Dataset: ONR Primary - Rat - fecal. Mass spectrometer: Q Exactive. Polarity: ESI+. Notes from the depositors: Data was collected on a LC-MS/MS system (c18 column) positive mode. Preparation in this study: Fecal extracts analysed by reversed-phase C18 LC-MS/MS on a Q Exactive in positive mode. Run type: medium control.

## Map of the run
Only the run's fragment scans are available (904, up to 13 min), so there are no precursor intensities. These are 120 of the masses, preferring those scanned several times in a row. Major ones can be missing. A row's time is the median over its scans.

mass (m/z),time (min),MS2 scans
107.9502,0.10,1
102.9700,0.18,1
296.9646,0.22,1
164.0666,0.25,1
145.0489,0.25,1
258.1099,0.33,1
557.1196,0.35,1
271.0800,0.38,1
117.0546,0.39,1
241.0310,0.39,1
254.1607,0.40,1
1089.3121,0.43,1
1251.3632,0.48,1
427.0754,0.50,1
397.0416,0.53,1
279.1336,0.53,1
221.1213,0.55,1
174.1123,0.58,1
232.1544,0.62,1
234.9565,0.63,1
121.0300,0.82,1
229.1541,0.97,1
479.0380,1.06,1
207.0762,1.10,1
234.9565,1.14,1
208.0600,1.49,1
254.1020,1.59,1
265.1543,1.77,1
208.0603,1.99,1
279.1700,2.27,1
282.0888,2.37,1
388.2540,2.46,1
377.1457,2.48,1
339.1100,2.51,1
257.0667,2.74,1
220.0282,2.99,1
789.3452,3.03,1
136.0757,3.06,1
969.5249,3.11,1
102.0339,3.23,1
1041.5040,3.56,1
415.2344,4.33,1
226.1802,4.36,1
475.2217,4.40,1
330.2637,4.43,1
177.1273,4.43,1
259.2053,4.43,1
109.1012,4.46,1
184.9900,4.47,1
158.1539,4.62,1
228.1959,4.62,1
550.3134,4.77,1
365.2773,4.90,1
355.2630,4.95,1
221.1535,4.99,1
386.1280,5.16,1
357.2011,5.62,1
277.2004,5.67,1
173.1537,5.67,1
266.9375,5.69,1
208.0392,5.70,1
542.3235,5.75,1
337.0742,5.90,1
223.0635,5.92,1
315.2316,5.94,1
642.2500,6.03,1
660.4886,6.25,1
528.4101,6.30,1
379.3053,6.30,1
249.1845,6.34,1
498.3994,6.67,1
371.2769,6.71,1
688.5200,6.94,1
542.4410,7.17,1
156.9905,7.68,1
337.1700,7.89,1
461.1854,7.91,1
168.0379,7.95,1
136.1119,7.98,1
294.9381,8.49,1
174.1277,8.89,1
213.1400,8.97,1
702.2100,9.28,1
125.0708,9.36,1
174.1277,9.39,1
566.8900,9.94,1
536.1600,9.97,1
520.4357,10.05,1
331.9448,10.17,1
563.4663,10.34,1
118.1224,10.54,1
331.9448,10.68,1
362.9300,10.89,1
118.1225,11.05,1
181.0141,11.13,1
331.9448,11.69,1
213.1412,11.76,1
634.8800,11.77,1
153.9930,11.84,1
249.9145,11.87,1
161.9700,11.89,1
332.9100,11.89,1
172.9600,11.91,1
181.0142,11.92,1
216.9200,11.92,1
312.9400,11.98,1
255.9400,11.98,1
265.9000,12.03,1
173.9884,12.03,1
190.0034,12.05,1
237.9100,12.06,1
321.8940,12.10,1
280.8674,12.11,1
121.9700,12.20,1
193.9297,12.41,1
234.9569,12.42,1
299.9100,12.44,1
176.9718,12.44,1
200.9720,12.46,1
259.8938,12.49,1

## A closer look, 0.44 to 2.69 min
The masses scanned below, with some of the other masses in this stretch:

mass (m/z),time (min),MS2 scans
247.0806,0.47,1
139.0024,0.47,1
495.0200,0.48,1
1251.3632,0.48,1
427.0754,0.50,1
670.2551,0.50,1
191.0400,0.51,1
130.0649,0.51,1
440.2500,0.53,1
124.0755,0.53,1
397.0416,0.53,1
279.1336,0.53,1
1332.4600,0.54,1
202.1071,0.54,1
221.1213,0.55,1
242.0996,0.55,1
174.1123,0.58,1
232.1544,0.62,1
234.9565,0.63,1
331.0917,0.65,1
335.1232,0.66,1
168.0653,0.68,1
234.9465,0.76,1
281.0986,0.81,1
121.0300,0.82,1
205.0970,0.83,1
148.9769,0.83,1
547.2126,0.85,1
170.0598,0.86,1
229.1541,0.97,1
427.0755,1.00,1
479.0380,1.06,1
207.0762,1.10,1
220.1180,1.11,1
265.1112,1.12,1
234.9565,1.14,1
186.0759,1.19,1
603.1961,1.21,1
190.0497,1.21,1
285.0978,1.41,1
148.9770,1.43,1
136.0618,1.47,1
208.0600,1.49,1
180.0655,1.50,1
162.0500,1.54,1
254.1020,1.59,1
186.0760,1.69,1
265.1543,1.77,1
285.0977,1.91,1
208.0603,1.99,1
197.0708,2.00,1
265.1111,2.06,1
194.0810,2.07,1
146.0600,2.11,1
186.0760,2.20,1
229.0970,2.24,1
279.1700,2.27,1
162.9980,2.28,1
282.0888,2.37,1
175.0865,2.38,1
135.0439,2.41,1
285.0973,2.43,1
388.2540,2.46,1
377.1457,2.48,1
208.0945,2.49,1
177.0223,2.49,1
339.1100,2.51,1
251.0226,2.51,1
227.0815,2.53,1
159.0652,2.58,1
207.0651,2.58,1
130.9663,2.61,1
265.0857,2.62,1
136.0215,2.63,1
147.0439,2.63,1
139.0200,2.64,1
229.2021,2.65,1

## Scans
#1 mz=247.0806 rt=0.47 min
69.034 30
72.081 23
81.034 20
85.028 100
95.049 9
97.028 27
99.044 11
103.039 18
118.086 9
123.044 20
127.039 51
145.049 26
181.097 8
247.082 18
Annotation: Ion formula probably C10H15O7+. The call may need more than this one scan. (p = 0.59).
Peaks: 247.082 = C10H15O7+ precursor; 145.049 = C6H9O4+; 127.039 = C6H7O3+; 123.044 = C7H7O2+; 103.039 = C4H7O3+; 99.044 = C5H7O2+; 97.028 = C5H5O2+; 95.049 = C6H7O+; 85.028 = C4H5O2+; 81.034 = C5H5O+; 69.034 = C4H5O+

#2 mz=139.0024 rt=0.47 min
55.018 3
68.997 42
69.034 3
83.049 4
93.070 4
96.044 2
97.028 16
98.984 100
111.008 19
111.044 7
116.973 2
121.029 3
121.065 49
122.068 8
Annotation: Ion formula probably C6H3O4+. Much of the strong signal is not assigned to this ion.

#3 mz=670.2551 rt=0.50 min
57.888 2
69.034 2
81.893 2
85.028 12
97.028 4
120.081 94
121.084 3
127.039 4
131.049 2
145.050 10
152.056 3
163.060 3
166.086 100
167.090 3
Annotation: Small ions: 145.050 C6H9O4+, 120.081 C8H10N+, 85.028 C4H5O2+. No confident formula. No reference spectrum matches.

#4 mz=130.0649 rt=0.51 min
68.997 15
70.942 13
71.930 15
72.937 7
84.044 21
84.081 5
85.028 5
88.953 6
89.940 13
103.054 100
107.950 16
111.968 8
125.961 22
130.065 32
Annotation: Ion formula C9H8N+; adduct and structure open.

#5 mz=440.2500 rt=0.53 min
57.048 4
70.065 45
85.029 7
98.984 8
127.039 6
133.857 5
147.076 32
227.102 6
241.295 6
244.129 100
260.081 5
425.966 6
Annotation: C20H34N5O6+; most likely C20H33N5O6 as [M+H]+. No structure assigned. (p = 0.96).
Possible structures for C20H33N5O6 [M+H]+ (probability): CC(C)C(NC(=O)C1CCCN1)C(=O)N1CCCC1C(=O)NC(CCC(N)=O)C(=O)O (in silico), p=0.22; other, p=0.78
Peaks: 244.129 = C10H18N3O4+; 227.102 = C10H15N2O4+; 147.076 = C5H11N2O3+; 127.039 = C6H7O3+; 85.029 = C4H5O2+; 70.065 = C4H8N+

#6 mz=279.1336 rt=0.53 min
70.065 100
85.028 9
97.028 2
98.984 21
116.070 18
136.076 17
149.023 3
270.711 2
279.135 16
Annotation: C14H19N2O4+; most likely C14H18N2O4 as [M+H]+. No structure assigned. (p = 0.95). Class: Carboxylic acids and derivatives.
Possible structures for C14H18N2O4 [M+H]+ (probability): prolyltyrosine, O=C(O)C(Cc1ccc(O)cc1)NC(=O)C1CCCN1, p=0.46; other, p=0.54
Peaks: 279.135 = C14H19N2O4+ precursor; 136.076 = C8H10NO+; 116.070 = C5H10NO2+; 85.028 = C4H5O2+; 70.065 = C4H8N+

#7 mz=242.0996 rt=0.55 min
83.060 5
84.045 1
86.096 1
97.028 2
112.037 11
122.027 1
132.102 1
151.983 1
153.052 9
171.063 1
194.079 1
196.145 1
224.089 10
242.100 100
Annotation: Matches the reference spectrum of pantothenic acid. Formula C9H17NO5, ion [M+Na]+, structure CC(C)(CO)C(O)C(=O)NCCC(=O)O. Class: Organooxygen compounds.
Peaks: 242.100 = C9H17NNaO5+ precursor; 224.089 = C9H15NNaO4+ (loss of H2O); 194.079 = C8H13NNaO3+ (loss of CH4O2); 171.063 = C6H12NaO4+ (loss of C3H5NO); 153.052 = C6H10NaO3+ (loss of C3H7NO2); 112.037 = C3H7NNaO2+

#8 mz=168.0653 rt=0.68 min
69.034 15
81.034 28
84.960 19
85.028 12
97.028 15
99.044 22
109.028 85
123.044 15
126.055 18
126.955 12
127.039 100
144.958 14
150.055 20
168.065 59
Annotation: Ion formula C8H10NO3+; adduct and structure open. (p = 0.95).
Peaks: 168.065 = C8H10NO3+ precursor; 150.055 = C8H8NO2+ (loss of H2O); 127.039 = C6H7O3+ (loss of C2H3N); 126.055 = C6H8NO2+ (loss of C2H2O); 123.044 = C7H7O2+ (loss of CH3NO); 109.028 = C6H5O2+ (loss of C2H5NO); 99.044 = C5H7O2+ (loss of C3H3NO); 97.028 = C5H5O2+ (loss of C3H5NO); 85.028 = C4H5O2+ (loss of C4H5NO); 81.034 = C5H5O+ (loss of C3H5NO2); 69.034 = C4H5O+ (loss of C4H5NO2)

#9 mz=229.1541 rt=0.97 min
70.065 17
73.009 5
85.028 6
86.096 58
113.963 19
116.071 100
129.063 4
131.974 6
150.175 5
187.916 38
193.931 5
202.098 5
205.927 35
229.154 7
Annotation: C11H21N2O3+; most likely C11H20N2O3 as [M+H]+. No structure assigned. (p = 0.95). Class: Carboxylic acids and derivatives.
Possible structures for C11H20N2O3 [M+H]+ (probability): Leucylproline, CC(C)CC(N)C(=O)N1CCCC1C(=O)O, p=0.34; H-Ile-Pro-OH, CCC(C)C(N)C(=O)N1CCCC1C(=O)O, p=0.15; other, p=0.51
Peaks: 229.154 = C11H21N2O3+ precursor; 116.071 = C5H10NO2+; 86.096 = C5H12N+; 85.028 = C4H5O2+; 70.065 = C4H8N+

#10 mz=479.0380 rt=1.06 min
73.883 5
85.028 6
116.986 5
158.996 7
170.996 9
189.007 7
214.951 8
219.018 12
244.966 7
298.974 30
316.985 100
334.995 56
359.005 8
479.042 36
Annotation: Precursor loses C6H10O5 to 316.985, C6H12O6 to 298.974. Small ions: 85.028 C4H5O2+. No confident formula. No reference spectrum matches.

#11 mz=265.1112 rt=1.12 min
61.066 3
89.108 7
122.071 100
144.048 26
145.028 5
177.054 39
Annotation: Ion formula C12H17N4OS+; adduct and structure open. (p = 0.94). Class: Diazines.
Peaks: 144.048 = C6H10NOS+; 122.071 = C6H8N3+; 89.108 = C4H13N2+

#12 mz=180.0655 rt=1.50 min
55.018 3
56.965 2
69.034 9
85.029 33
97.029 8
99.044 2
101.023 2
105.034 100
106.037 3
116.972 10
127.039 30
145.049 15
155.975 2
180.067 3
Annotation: Precursor loses C2H5NO2 to 105.034. Candidate ion formulas, none certain: C9H10NO3+ 0.81. Top candidate: [M+H]+ of C9H9NO3. Under C9H10NO3+: peaks explained: 127.039 C6H7O3+, 105.034 C7H5O+, 97.029 C5H5O2+, 85.029 C4H5O2+, 69.034 C4H5O+. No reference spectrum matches.

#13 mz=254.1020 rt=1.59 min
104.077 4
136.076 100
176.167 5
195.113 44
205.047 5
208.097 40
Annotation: Ion formula probably C12H16NO5+. This ion alone may not settle the call. (p = 0.67).
Peaks: 208.097 = C11H14NO3+ (loss of CH2O2); 136.076 = C8H10NO+

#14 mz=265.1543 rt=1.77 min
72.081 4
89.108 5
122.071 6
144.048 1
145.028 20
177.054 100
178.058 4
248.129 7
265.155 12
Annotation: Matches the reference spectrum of Feruloylputrescine. Formula C14H20N2O3, ion [M+H]+, structure COc1cc(C=CC(=O)NCCCCN)ccc1O.
Peaks: 265.155 = C14H21N2O3+ precursor; 248.129 = C14H18NO3+ (loss of NH3); 177.054 = C10H9O3+ feruloyl acylium; 145.028 = C9H5O2+; 89.108 = C4H13N2+ (*NCCCCN); 72.081 = C4H10N+ (*CCCCN)

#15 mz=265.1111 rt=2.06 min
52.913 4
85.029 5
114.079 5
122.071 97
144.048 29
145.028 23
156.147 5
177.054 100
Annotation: Ion formula C12H17N4OS+; adduct and structure open. (p = 0.94). Class: Diazines.
Peaks: 144.048 = C6H10NOS+; 122.071 = C6H8N3+

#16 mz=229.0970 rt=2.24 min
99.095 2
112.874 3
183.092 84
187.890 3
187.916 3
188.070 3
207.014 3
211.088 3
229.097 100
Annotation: C13H13N2O2+; most likely C13H12N2O2 as [M+H]+. No structure assigned. (p = 0.73).
Possible structures for C13H12N2O2 [M+H]+ (probability): CC1=NC(C(=O)O)Cc2c1[nH]c1ccccc21, p=0.09; CC1=NCC(C(=O)O)c2c1[nH]c1ccccc21, p=0.03; 1,2,10,10a-tetrahydrophenazine-1-carboxylic acid, O=C(O)C1CC=CC2=Nc3ccccc3NC21, p=0.03; other, p=0.85
Peaks: 229.097 = C13H13N2O2+ precursor; 183.092 = C12H11N2+ (loss of CH2O2)

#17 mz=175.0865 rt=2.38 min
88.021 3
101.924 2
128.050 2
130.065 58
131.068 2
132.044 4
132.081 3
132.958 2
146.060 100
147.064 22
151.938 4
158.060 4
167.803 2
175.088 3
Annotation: C10H11N2O+; most likely C10H10N2O as [M+H]+. No structure assigned. (p = 0.84).
Possible structures for C10H10N2O [M+H]+ (probability): spiro[1H-indole-3,3'-azetidine]-2-one, O=C1Nc2ccccc2C12CNC2, p=0.13; O=C1Nc2ccccc2C12CCN2 (in silico), p=0.13; other, p=0.74
Peaks: 175.088 = C10H11N2O+ precursor; 158.060 = C10H8NO+ (loss of NH3); 146.060 = C9H8NO+ (loss of CH3N); 130.065 = C9H8N+ (loss of CH3NO)

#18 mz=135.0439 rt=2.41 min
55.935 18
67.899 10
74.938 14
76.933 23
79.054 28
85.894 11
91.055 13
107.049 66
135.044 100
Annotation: Ion formula C8H7O2+; adduct and structure open. May be an in-source fragment. (p = 1.00).
Peaks: 135.044 = C8H7O2+ precursor; 107.049 = C7H7O+ (loss of CO); 91.055 = C7H7+ (loss of CO2); 79.054 = C6H7+ (loss of C2O2)

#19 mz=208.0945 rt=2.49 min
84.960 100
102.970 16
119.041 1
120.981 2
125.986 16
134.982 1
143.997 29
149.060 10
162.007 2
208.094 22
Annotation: Ion formula C9H15NNaO3+; adduct and structure open. This ion alone may not settle the call. Much of the strong signal is not assigned to this ion.

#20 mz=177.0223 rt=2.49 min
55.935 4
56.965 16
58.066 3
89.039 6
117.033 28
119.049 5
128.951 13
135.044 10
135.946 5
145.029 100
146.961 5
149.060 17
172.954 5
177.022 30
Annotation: Probably not a sample metabolite as such: calcium adduct ion, CaC8H9O2+. (p = 0.58)

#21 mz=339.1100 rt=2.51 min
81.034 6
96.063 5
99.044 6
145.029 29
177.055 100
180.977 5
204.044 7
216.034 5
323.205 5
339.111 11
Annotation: Small ions: 99.044 C5H7O2+, 81.034 C5H5O+. Candidate ion formulas, none certain: C15H20N2O5P+ 0.14. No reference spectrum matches.

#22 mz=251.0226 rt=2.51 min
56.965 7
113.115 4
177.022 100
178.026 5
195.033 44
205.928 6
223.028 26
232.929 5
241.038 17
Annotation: Probably not a sample metabolite as such: calcium adduct ion, CaC10H11O5+. (p = 0.95)

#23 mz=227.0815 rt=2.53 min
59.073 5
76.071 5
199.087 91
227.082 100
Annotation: C13H11N2O2+; most likely C13H10N2O2 as [M+H]+. No structure assigned. (p = 0.80).
Peaks: 227.082 = C13H11N2O2+ precursor; 199.087 = C12H11N2O+ (loss of CO)

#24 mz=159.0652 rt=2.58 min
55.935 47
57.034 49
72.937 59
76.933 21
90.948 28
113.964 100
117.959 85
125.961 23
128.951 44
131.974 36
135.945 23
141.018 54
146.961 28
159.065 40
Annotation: Ion formula probably C7H11O4+. This scan alone may not settle the call. Much of the strong signal is not assigned to this ion.

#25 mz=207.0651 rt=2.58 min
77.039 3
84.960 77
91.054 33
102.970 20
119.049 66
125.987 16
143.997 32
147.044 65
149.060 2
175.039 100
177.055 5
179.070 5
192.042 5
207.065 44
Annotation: Likely Sinapic acid, COc1cc(C=CC(=O)O)cc(OC)c1O (C11H12O5, [M+H-H2O]+). (p = 0.72). Class: Cinnamic acids and derivatives.
Possible structures for C11H12O5 [M+H-H2O]+ (probability): Sinapic acid, COc1cc(C=CC(=O)O)cc(OC)c1O, p=0.72; other, p=0.28
Peaks: 207.065 = C11H11O4+ precursor; 179.070 = C10H11O3+ (loss of CO); 177.055 = C10H9O3+ feruloyl acylium; 175.039 = C10H7O3+ (loss of CH4O); 147.044 = C9H7O2+ coumaroyl acylium; 119.049 = C8H7O+ (loss of C3H4O3); 91.054 = C7H7+ benzyl/tropylium

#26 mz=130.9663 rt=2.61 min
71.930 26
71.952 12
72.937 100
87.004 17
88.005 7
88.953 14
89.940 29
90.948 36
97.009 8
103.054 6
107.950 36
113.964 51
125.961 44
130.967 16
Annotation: Reads as inorganic or metal-containing ion. (p = 0.80)

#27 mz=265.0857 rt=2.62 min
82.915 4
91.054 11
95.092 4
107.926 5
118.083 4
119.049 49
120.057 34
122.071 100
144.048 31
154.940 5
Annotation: Small ions: 122.071 C6H8N3+, 91.054 C7H7+. No confident formula. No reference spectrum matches.

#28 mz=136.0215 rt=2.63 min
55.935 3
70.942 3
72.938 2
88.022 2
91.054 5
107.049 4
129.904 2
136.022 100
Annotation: Ion formula probably C7H6NS+.

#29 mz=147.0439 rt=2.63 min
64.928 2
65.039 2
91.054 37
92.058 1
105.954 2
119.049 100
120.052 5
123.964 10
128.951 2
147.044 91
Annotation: Ion formula C9H7O2+; adduct and structure open. May be an in-source fragment. (p = 1.00).
Peaks: 147.044 = C9H7O2+ precursor; 119.049 = C8H7O+ (loss of CO); 91.054 = C7H7+ (loss of C2O2)

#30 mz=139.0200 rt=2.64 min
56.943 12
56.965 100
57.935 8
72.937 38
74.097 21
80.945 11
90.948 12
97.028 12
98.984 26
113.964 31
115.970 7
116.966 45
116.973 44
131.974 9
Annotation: Reads as inorganic or metal-containing ion. (p = 0.80)

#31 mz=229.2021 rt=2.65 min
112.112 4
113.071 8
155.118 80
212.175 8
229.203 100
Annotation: C11H25N4O+; most likely C11H24N4O as [M+H]+. No structure assigned. This scan alone may not settle the call. (p = 0.86).
Possible structures for C11H24N4O [M+H]+ (probability): NCCCNCCCCN1CCCNC1=O (in silico), p=0.14; N-(3-aminopropyl)-N'-(3-isocyanatopropyl)butane-1,4-diamine, NCCCNCCCCNCCCN=C=O, p=0.03; other, p=0.83
Peaks: 229.203 = C11H25N4O+ precursor; 212.175 = C11H22N3O+ (loss of NH3); 155.118 = C8H15N2O+ (loss of C3H10N2); 113.071 = C5H9N2O+; 112.112 = C7H14N+

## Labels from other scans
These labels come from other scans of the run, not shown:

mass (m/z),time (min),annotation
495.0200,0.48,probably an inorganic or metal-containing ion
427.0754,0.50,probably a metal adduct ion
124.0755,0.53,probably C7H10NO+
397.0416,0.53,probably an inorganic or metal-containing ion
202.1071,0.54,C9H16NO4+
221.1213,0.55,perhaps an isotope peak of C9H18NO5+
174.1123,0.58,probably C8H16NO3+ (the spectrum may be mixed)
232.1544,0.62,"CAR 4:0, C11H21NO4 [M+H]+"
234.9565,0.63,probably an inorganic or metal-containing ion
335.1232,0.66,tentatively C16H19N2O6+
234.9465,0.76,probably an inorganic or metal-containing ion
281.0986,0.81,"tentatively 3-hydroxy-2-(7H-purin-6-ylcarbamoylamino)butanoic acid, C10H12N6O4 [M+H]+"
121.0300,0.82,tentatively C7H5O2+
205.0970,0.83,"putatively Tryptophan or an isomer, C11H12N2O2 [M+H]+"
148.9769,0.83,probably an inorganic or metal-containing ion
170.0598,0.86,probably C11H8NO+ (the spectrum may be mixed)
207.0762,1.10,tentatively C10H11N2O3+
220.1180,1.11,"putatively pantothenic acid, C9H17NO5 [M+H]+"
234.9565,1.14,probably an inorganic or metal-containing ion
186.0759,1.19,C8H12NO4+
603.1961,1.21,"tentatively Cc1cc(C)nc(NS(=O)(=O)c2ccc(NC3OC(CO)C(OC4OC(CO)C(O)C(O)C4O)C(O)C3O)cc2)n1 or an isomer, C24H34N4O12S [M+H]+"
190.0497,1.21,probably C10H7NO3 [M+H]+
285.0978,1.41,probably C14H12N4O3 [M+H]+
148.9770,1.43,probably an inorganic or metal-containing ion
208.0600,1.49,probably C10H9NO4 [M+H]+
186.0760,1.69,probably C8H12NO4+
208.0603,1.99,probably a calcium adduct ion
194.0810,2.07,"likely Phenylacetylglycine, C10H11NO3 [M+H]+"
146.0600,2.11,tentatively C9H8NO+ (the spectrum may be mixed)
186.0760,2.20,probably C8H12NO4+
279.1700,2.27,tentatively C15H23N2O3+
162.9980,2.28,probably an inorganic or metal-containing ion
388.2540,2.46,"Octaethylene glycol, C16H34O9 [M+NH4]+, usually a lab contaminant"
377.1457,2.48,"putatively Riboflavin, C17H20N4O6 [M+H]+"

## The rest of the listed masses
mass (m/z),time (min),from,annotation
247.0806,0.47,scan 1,tentatively C10H15O7+
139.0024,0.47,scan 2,tentatively C6H3O4+ (the spectrum may be mixed)
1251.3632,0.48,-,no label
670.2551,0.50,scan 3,no label
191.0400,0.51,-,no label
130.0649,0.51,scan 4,probably C9H8N+
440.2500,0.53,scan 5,probably C20H33N5O6 [M+H]+
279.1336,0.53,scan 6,probably C14H18N2O4 [M+H]+
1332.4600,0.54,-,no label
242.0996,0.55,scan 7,"putatively pantothenic acid, C9H17NO5 [M+Na]+"
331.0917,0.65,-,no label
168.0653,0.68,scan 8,C8H10NO3+
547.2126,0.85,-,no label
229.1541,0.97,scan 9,probably C11H20N2O3 [M+H]+
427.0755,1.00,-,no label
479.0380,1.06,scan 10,no label
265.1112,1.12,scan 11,C12H17N4OS+
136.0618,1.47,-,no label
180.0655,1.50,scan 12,no label
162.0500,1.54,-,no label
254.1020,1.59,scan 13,tentatively C12H16NO5+
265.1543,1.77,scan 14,"putatively Feruloylputrescine, C14H20N2O3 [M+H]+"
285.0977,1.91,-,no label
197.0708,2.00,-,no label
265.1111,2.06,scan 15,C12H17N4OS+
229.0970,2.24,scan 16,probably C13H12N2O2 [M+H]+
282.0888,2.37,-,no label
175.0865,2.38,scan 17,probably C10H10N2O [M+H]+
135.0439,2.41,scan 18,C8H7O2+
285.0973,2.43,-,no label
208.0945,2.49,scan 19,probably C9H15NNaO3+ (the spectrum may be mixed)
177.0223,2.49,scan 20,probably a calcium adduct ion
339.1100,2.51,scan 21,no label
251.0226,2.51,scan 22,probably a calcium adduct ion
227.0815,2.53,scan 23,probably C13H10N2O2 [M+H]+
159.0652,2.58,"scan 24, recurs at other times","tentatively C7H11O4+ (the spectrum may be mixed) (perhaps background, or a peak's tail)"
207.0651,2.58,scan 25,"likely Sinapic acid, C11H12O5 [M+H-H2O]+"
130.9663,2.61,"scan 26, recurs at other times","probably an inorganic or metal-containing ion (perhaps background, or a peak's tail)"
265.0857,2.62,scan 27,no label
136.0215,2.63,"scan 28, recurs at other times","tentatively C7H6NS+ (perhaps background, or a peak's tail)"
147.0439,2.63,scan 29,C9H7O2+
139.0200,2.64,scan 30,probably an inorganic or metal-containing ion
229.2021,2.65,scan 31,probably C11H24N4O [M+H]+